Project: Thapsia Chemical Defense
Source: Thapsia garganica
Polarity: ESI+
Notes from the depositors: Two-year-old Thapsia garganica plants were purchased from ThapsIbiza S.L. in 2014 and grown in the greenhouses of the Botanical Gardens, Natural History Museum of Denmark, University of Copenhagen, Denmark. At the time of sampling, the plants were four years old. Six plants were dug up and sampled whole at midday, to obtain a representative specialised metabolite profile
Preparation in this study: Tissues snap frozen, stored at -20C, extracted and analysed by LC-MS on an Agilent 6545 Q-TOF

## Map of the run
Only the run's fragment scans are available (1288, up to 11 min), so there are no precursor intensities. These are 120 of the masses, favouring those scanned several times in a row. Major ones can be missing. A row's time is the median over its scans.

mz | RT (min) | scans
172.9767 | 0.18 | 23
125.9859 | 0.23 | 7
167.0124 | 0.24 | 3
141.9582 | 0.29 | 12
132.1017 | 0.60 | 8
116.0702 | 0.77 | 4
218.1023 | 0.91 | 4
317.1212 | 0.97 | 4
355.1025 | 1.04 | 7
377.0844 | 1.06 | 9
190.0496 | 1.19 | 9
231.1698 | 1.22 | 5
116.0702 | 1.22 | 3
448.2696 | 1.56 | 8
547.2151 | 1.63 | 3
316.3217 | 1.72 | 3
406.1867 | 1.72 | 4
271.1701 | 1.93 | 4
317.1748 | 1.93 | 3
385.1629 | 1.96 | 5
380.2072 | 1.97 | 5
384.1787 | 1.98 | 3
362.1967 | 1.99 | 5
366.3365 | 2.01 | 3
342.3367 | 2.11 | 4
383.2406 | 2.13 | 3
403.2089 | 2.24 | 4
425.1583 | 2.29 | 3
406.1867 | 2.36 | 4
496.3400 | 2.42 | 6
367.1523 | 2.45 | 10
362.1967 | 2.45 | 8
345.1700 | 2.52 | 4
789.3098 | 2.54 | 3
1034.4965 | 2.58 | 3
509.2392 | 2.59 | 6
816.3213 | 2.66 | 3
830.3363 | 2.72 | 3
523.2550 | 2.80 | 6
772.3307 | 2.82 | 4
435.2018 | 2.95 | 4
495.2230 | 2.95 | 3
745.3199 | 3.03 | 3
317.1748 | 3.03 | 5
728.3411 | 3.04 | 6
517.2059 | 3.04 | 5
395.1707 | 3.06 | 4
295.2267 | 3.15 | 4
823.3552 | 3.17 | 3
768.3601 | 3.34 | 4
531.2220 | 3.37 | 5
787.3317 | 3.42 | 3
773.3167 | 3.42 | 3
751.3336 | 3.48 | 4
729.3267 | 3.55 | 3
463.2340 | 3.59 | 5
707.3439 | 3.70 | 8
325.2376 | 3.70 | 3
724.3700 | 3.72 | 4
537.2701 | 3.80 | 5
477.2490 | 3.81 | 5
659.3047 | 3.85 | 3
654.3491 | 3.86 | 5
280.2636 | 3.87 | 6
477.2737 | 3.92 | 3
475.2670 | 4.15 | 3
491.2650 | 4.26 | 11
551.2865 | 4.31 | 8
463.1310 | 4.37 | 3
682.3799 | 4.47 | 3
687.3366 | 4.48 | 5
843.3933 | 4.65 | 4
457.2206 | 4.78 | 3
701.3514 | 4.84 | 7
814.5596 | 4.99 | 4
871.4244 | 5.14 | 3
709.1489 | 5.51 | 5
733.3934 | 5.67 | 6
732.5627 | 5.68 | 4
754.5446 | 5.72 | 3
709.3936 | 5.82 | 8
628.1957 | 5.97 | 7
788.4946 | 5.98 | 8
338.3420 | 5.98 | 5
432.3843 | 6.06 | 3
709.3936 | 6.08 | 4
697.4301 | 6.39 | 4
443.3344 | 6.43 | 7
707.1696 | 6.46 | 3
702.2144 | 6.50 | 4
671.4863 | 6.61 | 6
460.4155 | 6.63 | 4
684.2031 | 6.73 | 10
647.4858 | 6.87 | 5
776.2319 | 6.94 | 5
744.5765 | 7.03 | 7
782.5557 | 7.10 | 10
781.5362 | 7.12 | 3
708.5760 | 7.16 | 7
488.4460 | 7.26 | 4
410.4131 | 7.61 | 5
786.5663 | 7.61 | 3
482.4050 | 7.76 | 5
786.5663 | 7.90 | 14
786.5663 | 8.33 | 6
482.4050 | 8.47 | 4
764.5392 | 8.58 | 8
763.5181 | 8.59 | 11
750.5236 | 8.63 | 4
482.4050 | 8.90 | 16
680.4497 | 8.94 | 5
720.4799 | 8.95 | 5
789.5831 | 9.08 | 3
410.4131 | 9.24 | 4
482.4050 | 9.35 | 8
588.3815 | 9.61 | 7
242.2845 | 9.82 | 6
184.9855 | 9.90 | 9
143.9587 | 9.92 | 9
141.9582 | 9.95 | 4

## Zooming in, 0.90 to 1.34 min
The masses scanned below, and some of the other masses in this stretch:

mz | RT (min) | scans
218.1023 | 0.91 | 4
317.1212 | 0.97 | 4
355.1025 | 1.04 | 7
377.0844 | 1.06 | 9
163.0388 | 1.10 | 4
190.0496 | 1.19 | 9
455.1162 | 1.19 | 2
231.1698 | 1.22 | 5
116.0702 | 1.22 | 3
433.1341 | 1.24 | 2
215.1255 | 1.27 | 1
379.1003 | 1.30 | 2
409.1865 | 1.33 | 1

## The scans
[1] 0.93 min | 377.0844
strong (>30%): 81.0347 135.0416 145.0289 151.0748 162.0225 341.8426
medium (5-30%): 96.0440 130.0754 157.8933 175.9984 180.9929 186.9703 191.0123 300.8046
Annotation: Best ion formula, uncertain: C16H18NaO9+. This scan alone may not settle the call.

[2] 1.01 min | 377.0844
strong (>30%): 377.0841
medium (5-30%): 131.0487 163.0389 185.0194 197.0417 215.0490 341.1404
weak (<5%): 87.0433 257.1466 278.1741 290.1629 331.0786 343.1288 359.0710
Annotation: Ion formula C16H18NaO9+; adduct and structure open. Estimated probability 0.99.
Annotated peaks:
  m/z 377.0841 C16H18NaO9+ (precursor)
  m/z 359.0710 C16H16NaO8+ loss of H2O
  m/z 331.0786 C15H16NaO7+ loss of CH2O2
  m/z 197.0417 C7H10NaO5+ loss of C9H8O4
  m/z 185.0194 C9H6NaO3+ loss of C7H12O6
  m/z 163.0389 C9H7O3+
  m/z 131.0487 C9H7O+
  m/z 87.0433 C4H7O2+

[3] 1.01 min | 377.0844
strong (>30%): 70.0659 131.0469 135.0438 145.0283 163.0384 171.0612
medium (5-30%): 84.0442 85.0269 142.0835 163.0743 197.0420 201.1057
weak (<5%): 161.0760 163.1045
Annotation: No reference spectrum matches. No confident formula. Fragments with one fitting formula: 84.0442 C4H6NO+, 70.0659 C4H8N+. Possible markers: 84.0442 (glutamate or glutamine fragment), 70.0659 (proline immonium).

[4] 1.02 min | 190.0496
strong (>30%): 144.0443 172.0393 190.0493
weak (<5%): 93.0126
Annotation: [M+H]+ of C10H7NO3, probably Kynurenic acid, O=C(O)c1cc(=O)c2ccccc2[nH]1. Estimated probability 0.78.
Candidates for C10H7NO3 [M+H]+, with the chance of each:
  Kynurenic acid, O=C(O)c1cc(=O)c2ccccc2[nH]1 (78%)
  8-hydroxy-2-quinolinecarboxylic acid, O=C(O)c1ccc2cccc(O)c2n1 (4%)
  none of these (18%)
Annotated peaks:
  m/z 190.0493 C10H8NO3+ (precursor)
  m/z 172.0393 C10H6NO2+ loss of H2O
  m/z 144.0443 C9H6NO+ loss of CH2O2

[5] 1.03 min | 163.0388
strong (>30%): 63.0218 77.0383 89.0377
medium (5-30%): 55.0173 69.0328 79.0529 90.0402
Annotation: Ion formula C9H7O3+; adduct and structure open. May be an in-source fragment. Estimated probability 1.00.
Annotated peaks:
  m/z 89.0377 C7H5+ loss of C2H2O3
  m/z 79.0529 C6H7+ loss of C3O3
  m/z 77.0383 C6H5+ loss of C3H2O3
  m/z 63.0218 C5H3+ loss of C4H4O3
  m/z 55.0173 C3H3O+ loss of C6H4O2

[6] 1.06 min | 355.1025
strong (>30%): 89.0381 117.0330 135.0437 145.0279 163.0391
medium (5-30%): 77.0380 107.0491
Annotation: Chlorogenic Acid, C16H18O9, [M+H]+, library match (level 2). SMILES O=C(C=Cc1ccc(O)c(O)c1)OC1CC(O)(C(=O)O)CC(O)C1O Alternative with the same formula: Cryptochlorogenic acid (O=C(C=Cc1ccc(O)c(O)c1)OC1C(O)CC(O)(C(=O)O)CC1O).
Annotated peaks:
  m/z 163.0391 C9H7O3+ loss of C7H12O6
  m/z 145.0279 C9H5O2+
  m/z 135.0437 C8H7O2+
  m/z 117.0330 C8H5O+
  m/z 107.0491 C7H7O+
  m/z 89.0381 C7H5+
  m/z 77.0380 C6H5+

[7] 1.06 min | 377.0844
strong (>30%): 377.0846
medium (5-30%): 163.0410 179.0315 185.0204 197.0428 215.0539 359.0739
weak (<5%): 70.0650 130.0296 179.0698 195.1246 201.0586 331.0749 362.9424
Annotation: Comes out with scan 6, and the two masses fit one molecule, C16H18O9, as [M+H]+ there and [M+Na]+ here. Going by this scan only: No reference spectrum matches. No confident formula. Neutral losses: H2O to 359.0739. Fragments with one fitting formula: 70.0650 C4H8N+. Possible markers: 70.0650 (proline immonium).

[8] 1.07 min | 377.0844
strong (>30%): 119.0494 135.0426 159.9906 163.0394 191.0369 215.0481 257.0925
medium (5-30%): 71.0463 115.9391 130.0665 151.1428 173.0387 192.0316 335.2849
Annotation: Appears at about the same time as scan 6, and together they fit one molecule, C16H18O9, as [M+H]+ there and [M+Na]+ here. The ion is then C16H18NaO9+.

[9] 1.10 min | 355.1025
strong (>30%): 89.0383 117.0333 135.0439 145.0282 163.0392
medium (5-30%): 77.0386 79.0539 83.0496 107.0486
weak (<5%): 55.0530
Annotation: [M+H]+ of Chlorogenic Acid (C16H18O9); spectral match. O=C(C=Cc1ccc(O)c(O)c1)OC1CC(O)(C(=O)O)CC(O)C1O Alternative with the same formula: Cryptochlorogenic acid (O=C(C=Cc1ccc(O)c(O)c1)OC1C(O)CC(O)(C(=O)O)CC1O). Belongs to Organic oxygen compounds > Organooxygen compounds.
Annotated peaks:
  m/z 163.0392 C9H7O3+ loss of C7H12O6
  m/z 145.0282 C9H5O2+
  m/z 135.0439 C8H7O2+
  m/z 117.0333 C8H5O+
  m/z 107.0486 C7H7O+
  m/z 89.0383 C7H5+
  m/z 83.0496 C5H7O+
  m/z 79.0539 C6H7+
  m/z 77.0386 C6H5+
  m/z 55.0530 C4H7+

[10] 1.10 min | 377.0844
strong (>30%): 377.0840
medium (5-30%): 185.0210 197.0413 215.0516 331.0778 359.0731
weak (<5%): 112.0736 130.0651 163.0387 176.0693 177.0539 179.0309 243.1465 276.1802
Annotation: Comes out with scan 6, and the two masses fit one molecule, C16H18O9, as [M+H]+ there and [M+Na]+ here. C16H18O9, [M+Na]+: Chlorogenic Acid or an isomer (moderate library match). OC(=O)C1(O)CC(O)C(O)C(OC(=O)C=Cc2ccc(O)c(O)c2)C1. Compound class: Organic oxygen compounds / Organooxygen compounds.
Annotated peaks:
  m/z 377.0840 C16H18NaO9+ (precursor)
  m/z 359.0731 C16H16NaO8+ loss of H2O
  m/z 331.0778 C15H16NaO7+ loss of CH2O2
  m/z 215.0516 C7H12NaO6+ loss of C9H6O3
  m/z 197.0413 C7H10NaO5+ loss of C9H8O4
  m/z 185.0210 C9H6NaO3+ loss of C7H12O6
  m/z 179.0309 C7H8NaO4+ loss of C9H10O5

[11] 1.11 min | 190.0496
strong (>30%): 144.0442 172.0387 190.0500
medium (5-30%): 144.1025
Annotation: [M+H]+ of C10H7NO3, probably Kynurenic acid, O=C(O)c1cc(=O)c2ccccc2[nH]1. Estimated probability 0.78.
Candidates for C10H7NO3 [M+H]+, with the chance of each:
  Kynurenic acid, O=C(O)c1cc(=O)c2ccccc2[nH]1 (78%)
  8-hydroxy-2-quinolinecarboxylic acid, O=C(O)c1ccc2cccc(O)c2n1 (4%)
  none of these (18%)
Annotated peaks:
  m/z 190.0500 C10H8NO3+ (precursor)
  m/z 172.0387 C10H6NO2+ loss of H2O
  m/z 144.0442 C9H6NO+ loss of CH2O2

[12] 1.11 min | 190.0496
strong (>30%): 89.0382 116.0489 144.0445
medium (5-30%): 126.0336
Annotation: Putatively Kynurenic acid (C10H7NO3, [M+H]+): c1cccc2[nH]c(C(=O)O)cc(=O)c12.
Annotated peaks:
  m/z 144.0445 C9H6NO+ loss of CH2O2
  m/z 116.0489 C8H6N+ loss of C2H2O3
  m/z 89.0382 C7H5+ loss of C3H3NO3

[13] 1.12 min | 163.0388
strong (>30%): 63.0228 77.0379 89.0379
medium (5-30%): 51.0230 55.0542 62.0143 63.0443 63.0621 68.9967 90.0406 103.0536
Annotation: Ion formula C9H7O3+; adduct and structure open. May be an in-source fragment. Estimated probability 1.00.
Annotated peaks:
  m/z 89.0379 C7H5+ loss of C2H2O3
  m/z 77.0379 C6H5+ loss of C3H2O3
  m/z 68.9967 C3HO2+ loss of C6H6O
  m/z 63.0228 C5H3+ loss of C4H4O3
  m/z 51.0230 C4H3+ loss of C5H4O3

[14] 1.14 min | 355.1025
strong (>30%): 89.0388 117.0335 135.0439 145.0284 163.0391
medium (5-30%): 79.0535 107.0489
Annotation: Level 2: Chlorogenic Acid | C16H18O9 | [M+H]+ | O=C(C=Cc1ccc(O)c(O)c1)OC1CC(O)(C(=O)O)CC(O)C1O Could also be Cryptochlorogenic acid (O=C(C=Cc1ccc(O)c(O)c1)OC1C(O)CC(O)(C(=O)O)CC1O). (Organic oxygen compounds > Organooxygen compounds).
Annotated peaks:
  m/z 163.0391 C9H7O3+ loss of C7H12O6
  m/z 145.0284 C9H5O2+
  m/z 135.0439 C8H7O2+
  m/z 117.0335 C8H5O+
  m/z 107.0489 C7H7O+
  m/z 89.0388 C7H5+
  m/z 79.0535 C6H7+

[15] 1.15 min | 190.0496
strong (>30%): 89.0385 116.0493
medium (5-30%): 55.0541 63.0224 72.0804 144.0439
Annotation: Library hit: Kynurenic acid; C10H7NO3; [M+H]+; O=C(O)c1cc(=O)c2ccccc2[nH]1. (Quinolines and derivatives).
Annotated peaks:
  m/z 144.0439 C9H6NO+ loss of CH2O2
  m/z 116.0493 C8H6N+ loss of C2H2O3
  m/z 89.0385 C7H5+ loss of C3H3NO3
  m/z 63.0224 C5H3+ loss of C5H5NO3

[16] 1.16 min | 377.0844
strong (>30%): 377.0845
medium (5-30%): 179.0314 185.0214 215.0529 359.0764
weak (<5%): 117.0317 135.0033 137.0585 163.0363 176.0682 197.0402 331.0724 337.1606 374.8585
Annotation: Comes out with scan 6, and the two masses fit one molecule, C16H18O9, as [M+H]+ there and [M+Na]+ here. [M+Na]+ of C16H18O9; best candidate, uncertain: Chlorogenic Acid, O=C(C=Cc1ccc(O)c(O)c1)OC1CC(O)(C(=O)O)CC(O)C1O. Estimated probability 0.58. Likely class: Organooxygen compounds.
Candidates for C16H18O9 [M+Na]+, with the chance of each:
  Chlorogenic Acid, O=C(C=Cc1ccc(O)c(O)c1)OC1CC(O)(C(=O)O)CC(O)C1O (58%)
  Cryptochlorogenic acid, O=C(C=Cc1ccc(O)c(O)c1)OC1C(O)CC(O)(C(=O)O)CC1O (9%)
  1-Caffeoylquinic acid, O=C(C=Cc1ccc(O)c(O)c1)OC1(C(=O)O)CC(O)C(O)C(O)C1 (5%)
  O=C(C=Cc1cc(O)cc(O)c1)OC1CC(O)(C(=O)O)CC(O)C1O (3%)
  none of these (25%)
Annotated peaks:
  m/z 377.0845 C16H18NaO9+ (precursor)
  m/z 197.0402 C7H10NaO5+ loss of C9H8O4
  m/z 179.0314 C7H8NaO4+ loss of C9H10O5
  m/z 163.0363 C7H8NaO3+
  m/z 137.0585 C8H9O2+

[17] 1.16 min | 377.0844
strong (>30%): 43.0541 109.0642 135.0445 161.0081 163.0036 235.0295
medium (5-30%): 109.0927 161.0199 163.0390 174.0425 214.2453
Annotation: Appears at about the same time as scan 6, and the two masses fit one molecule, C16H18O9, as [M+H]+ there and [M+Na]+ here. [M+Na]+ of C16H18O9; a weak lead is Chlorogenic Acid, O=C(C=Cc1ccc(O)c(O)c1)OC1CC(O)(C(=O)O)CC(O)C1O or something close to it. This scan alone may not settle the call. Estimated probability 0.50.
Candidates for C16H18O9 [M+Na]+, with the chance of each:
  Chlorogenic Acid, O=C(C=Cc1ccc(O)c(O)c1)OC1CC(O)(C(=O)O)CC(O)C1O (18%)
  O=C(C=Cc1cc(O)cc(O)c1)OC1CC(O)(C(=O)O)CC(O)C1O (4%)
  O=C(C=Cc1ccc(O)c(O)c1)OC1CC(O)CC(O)(C(=O)O)C1O (3%)
  1-Caffeoylquinic acid, O=C(C=Cc1ccc(O)c(O)c1)OC1(C(=O)O)CC(O)C(O)C(O)C1 (3%)
  none of these (72%)
Annotated peaks:
  m/z 163.0390 C9H7O3+
  m/z 161.0199 C7H6NaO3+
  m/z 161.0081 C5H5O6+
  m/z 135.0445 C8H7O2+
  m/z 109.0642 C7H9O+
  m/z 43.0541 C3H7+

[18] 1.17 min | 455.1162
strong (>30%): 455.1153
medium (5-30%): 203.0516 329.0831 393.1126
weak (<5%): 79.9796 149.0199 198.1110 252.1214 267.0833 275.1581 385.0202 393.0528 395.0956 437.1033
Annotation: Likely Licoagroside B, Cc1occc(=O)c1OC1OC(COC(=O)CC(C)(O)CC(=O)O)C(O)C(O)C1O or a close isomer (C18H24O12, [M+Na]+). Estimated probability 0.74. Likely class: Saccharolipids.
Annotated peaks:
  m/z 455.1153 C18H24NaO12+ (precursor)
  m/z 437.1033 C18H22NaO11+ loss of H2O
  m/z 393.1126 C17H22NaO9+ loss of CH2O3
  m/z 267.0833 C11H16NaO6+ loss of C7H8O6
  m/z 203.0516 C6H12NaO6+
  m/z 149.0199 C6H6NaO3+

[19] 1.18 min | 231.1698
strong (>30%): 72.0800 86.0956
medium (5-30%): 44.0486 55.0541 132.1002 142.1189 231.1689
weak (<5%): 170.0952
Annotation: [M+H]+ of C11H22N2O3; a weak lead is ValylIsoleucine, CCC(C)C(NC(=O)C(N)C(C)C)C(=O)O or something close to it. Estimated probability 0.54.
Annotated peaks:
  m/z 231.1689 C11H23N2O3+ (precursor)
  m/z 86.0956 C5H12N+ loss of C6H11NO3
  m/z 72.0800 C4H10N+ loss of C7H13NO3
  m/z 55.0541 C4H7+ loss of C7H16N2O3
  m/z 44.0486 C2H6N+ loss of C9H17NO3

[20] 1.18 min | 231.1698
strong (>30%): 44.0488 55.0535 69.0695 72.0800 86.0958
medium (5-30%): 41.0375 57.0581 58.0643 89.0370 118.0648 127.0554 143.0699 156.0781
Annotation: C11H23N2O3+; most likely C11H22N2O3 as [M+H]+. No structure assigned. Estimated probability 0.97. Likely class: Carboxylic acids and derivatives.
Annotated peaks:
  m/z 143.0699 C7H11O3+ loss of C4H12N2
  m/z 118.0648 C8H8N+
  m/z 86.0958 C5H12N+ loss of C6H11NO3
  m/z 72.0800 C4H10N+ loss of C7H13NO3
  m/z 69.0695 C5H9+ loss of C6H14N2O3
  m/z 58.0643 C3H8N+ loss of C8H15NO3
  m/z 55.0535 C4H7+ loss of C7H16N2O3
  m/z 44.0488 C2H6N+ loss of C9H17NO3
  m/z 41.0375 C3H5+ loss of C8H18N2O3

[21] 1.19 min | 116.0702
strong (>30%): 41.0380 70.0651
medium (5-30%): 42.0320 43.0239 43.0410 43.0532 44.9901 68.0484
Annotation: [M+H]+ of Proline (C5H9NO2); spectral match. O=C(O)C1CCCN1. Compound class: Organic acids and derivatives / Carboxylic acids and derivatives.
Annotated peaks:
  m/z 70.0651 C4H8N+ pyrrolinium (proline/pyrrolidine immonium)
  m/z 68.0484 C4H6N+ loss of CH4O2
  m/z 43.0532 C3H7+ loss of C2H3NO2
  m/z 41.0380 C3H5+ loss of C2H5NO2

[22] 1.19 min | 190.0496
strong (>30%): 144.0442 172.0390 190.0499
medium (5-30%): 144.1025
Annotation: [M+H]+ of C10H7NO3, probably Kynurenic acid, O=C(O)c1cc(=O)c2ccccc2[nH]1. Estimated probability 0.78.
Candidates for C10H7NO3 [M+H]+, with the chance of each:
  Kynurenic acid, O=C(O)c1cc(=O)c2ccccc2[nH]1 (78%)
  8-hydroxy-2-quinolinecarboxylic acid, O=C(O)c1ccc2cccc(O)c2n1 (4%)
  none of these (18%)
Annotated peaks:
  m/z 190.0499 C10H8NO3+ (precursor)
  m/z 172.0390 C10H6NO2+ loss of H2O
  m/z 144.0442 C9H6NO+ loss of CH2O2

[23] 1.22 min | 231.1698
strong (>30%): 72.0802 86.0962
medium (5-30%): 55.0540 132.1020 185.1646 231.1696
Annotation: C11H23N2O3+; most likely C11H22N2O3 as [M+H]+. No structure assigned. Estimated probability 0.99. Likely class: Carboxylic acids and derivatives.
Candidates for C11H22N2O3 [M+H]+, with the chance of each:
  Valylleucine, CC(C)CC(NC(=O)C(N)C(C)C)C(=O)O (8%)
  ValylIsoleucine, CCC(C)C(NC(=O)C(N)C(C)C)C(=O)O (5%)
  none of these (87%)
Annotated peaks:
  m/z 231.1696 C11H23N2O3+ (precursor)
  m/z 185.1646 C10H21N2O+ loss of CH2O2
  m/z 132.1020 C6H14NO2+ loss of C5H9NO
  m/z 86.0962 C5H12N+ loss of C6H11NO3
  m/z 72.0802 C4H10N+ loss of C7H13NO3
  m/z 55.0540 C4H7+ loss of C7H16N2O3

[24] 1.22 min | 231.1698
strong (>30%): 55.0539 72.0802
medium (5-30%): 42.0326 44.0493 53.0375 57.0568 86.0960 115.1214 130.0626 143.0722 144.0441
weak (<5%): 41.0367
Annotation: [M+H]+ of C11H22N2O3; a weak lead is Valylleucine, CC(C)CC(NC(=O)C(N)C(C)C)C(=O)O or something close to it. Estimated probability 0.58. Likely class: Carboxylic acids and derivatives.
Annotated peaks:
  m/z 86.0960 C5H12N+ loss of C6H11NO3
  m/z 72.0802 C4H10N+ loss of C7H13NO3
  m/z 55.0539 C4H7+ loss of C7H16N2O3
  m/z 53.0375 C4H5+ loss of C7H18N2O3
  m/z 44.0493 C2H6N+ loss of C9H17NO3
  m/z 42.0326 C2H4N+ loss of C9H19NO3

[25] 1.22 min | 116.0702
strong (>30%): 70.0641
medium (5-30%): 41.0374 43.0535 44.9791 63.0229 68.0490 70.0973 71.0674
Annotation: Tentative: Proline (C5H9NO2, [M+H]+), N1CCCC1C(=O)O, or a close isomer.
Annotated peaks:
  m/z 70.0641 C4H8N+ loss of CH2O2
  m/z 68.0490 C4H6N+ loss of CH4O2
  m/z 43.0535 C3H7+ loss of C2H3NO2
  m/z 41.0374 C3H5+ loss of C2H5NO2

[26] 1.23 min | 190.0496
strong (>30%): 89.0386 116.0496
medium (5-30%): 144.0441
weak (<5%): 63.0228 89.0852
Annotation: C10H7NO3, seen as [M+H]+. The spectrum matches Kynurenic acid, O=C(O)c1cc(=O)c2ccccc2[nH]1 (MSI level 2).
Annotated peaks:
  m/z 144.0441 C9H6NO+ loss of CH2O2
  m/z 116.0496 C8H6N+ loss of C2H2O3
  m/z 89.0386 C7H5+ loss of C3H3NO3
  m/z 63.0228 C5H3+ loss of C5H5NO3

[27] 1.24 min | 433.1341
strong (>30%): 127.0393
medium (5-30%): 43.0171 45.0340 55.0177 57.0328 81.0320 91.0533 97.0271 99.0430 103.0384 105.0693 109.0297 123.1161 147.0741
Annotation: Appears at about the same time as scan 18, and the two masses fit one molecule, C18H24O12, as [M+Na]+ there and [M+H]+ here. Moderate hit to Licoagroside B, CC(O)(CC(=O)O)CC(=O)OCC1OC(Oc2c(C)occc2=O)C(O)C(O)C1O; C18H24O12 as [M+H]+. The formula is firmer than the structure.
Annotated peaks:
  m/z 127.0393 C6H7O3+
  m/z 103.0384 C4H7O3+
  m/z 99.0430 C5H7O2+
  m/z 97.0271 C5H5O2+
  m/z 57.0328 C3H5O+
  m/z 43.0171 C2H3O+

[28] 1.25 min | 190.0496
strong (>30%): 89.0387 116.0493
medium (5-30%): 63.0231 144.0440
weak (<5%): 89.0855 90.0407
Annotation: C10H7NO3, seen as [M+H]+. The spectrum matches Kynurenic acid, O=C(O)c1cc(=O)c2ccccc2[nH]1 (MSI level 2). Isomers are not excluded. Class: Organoheterocyclic compounds / Quinolines and derivatives.
Annotated peaks:
  m/z 144.0440 C9H6NO+ loss of CH2O2
  m/z 116.0493 C8H6N+ loss of C2H2O3
  m/z 89.0387 C7H5+ loss of C3H3NO3
  m/z 63.0231 C5H3+ loss of C5H5NO3

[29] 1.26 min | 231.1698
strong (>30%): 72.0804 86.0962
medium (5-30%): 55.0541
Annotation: [M+H]+ of C11H22N2O3; a weak lead is Valylleucine, CC(C)CC(NC(=O)C(N)C(C)C)C(=O)O or something close to it. Estimated probability 0.58. Likely class: Carboxylic acids and derivatives.
Annotated peaks:
  m/z 86.0962 C5H12N+ loss of C6H11NO3
  m/z 72.0804 C4H10N+ loss of C7H13NO3
  m/z 55.0541 C4H7+ loss of C7H16N2O3

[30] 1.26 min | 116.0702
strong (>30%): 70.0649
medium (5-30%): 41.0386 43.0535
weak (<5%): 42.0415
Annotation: [M+H]+ of C5H9NO2, probably Proline, O=C(O)C1CCCN1. Estimated probability 0.80.
Candidates for C5H9NO2 [M+H]+, with the chance of each:
  Proline, O=C(O)C1CCCN1 (80%)
  none of these (20%)
Annotated peaks:
  m/z 70.0649 C4H8N+ pyrrolinium (proline/pyrrolidine immonium)
  m/z 43.0535 C3H7+ loss of C2H3NO2
  m/z 41.0386 C3H5+ loss of C2H5NO2

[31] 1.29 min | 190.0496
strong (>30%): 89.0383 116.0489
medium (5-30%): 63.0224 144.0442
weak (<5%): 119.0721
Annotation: Kynurenic acid, C10H7NO3, [M+H]+, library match (level 2). SMILES O=C(O)c1cc(=O)c2ccccc2[nH]1 No standard was run, so an isomer is possible.
Annotated peaks:
  m/z 144.0442 C9H6NO+ loss of CH2O2
  m/z 116.0489 C8H6N+ loss of C2H2O3
  m/z 89.0383 C7H5+ loss of C3H3NO3
  m/z 63.0224 C5H3+ loss of C5H5NO3

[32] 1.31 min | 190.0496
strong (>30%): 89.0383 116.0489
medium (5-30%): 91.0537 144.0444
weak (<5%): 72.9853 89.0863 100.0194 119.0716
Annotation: C10H7NO3, seen as [M+H]+. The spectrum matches Kynurenic acid, O=C(O)c1cc(=O)c2ccccc2[nH]1 (MSI level 2).
Annotated peaks:
  m/z 144.0444 C9H6NO+ loss of CH2O2
  m/z 116.0489 C8H6N+ loss of C2H2O3
  m/z 89.0383 C7H5+ loss of C3H3NO3

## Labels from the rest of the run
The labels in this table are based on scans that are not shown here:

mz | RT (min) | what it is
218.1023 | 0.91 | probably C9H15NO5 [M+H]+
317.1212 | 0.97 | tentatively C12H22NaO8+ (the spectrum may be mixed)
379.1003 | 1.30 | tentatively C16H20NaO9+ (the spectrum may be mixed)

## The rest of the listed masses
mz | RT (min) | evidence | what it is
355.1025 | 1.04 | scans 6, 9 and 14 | putatively Chlorogenic Acid or an isomer, C16H18O9 [M+H]+
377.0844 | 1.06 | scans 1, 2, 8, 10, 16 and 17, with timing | probably [M+Na]+ of the molecule that gives 355.1025 (putatively Chlorogenic Acid or an isomer)
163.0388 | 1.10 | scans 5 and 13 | C9H7O3+
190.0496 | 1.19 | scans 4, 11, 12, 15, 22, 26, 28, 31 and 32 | likely Kynurenic acid, C10H7NO3 [M+H]+
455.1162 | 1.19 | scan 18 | likely Licoagroside B or an isomer, C18H24O12 [M+Na]+
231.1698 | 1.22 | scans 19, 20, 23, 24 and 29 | tentatively ValylIsoleucine or an isomer, C11H22N2O3 [M+H]+
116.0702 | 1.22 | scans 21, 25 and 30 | putatively Proline, C5H9NO2 [M+H]+
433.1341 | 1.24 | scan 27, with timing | probably [M+H]+ of the molecule that gives 455.1162 (likely Licoagroside B or an isomer)
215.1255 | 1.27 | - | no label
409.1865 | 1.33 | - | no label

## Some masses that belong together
- At 1.04 min, 2 masses probably come from one molecule, putatively Chlorogenic Acid or an isomer (C16H18O9): 355.1025 [M+H]+ and 377.0844 [M+Na]+.
- At 1.19 min, 2 masses probably come from one molecule, likely Licoagroside B or an isomer (C18H24O12): 455.1162 [M+Na]+ and 433.1341 [M+H]+.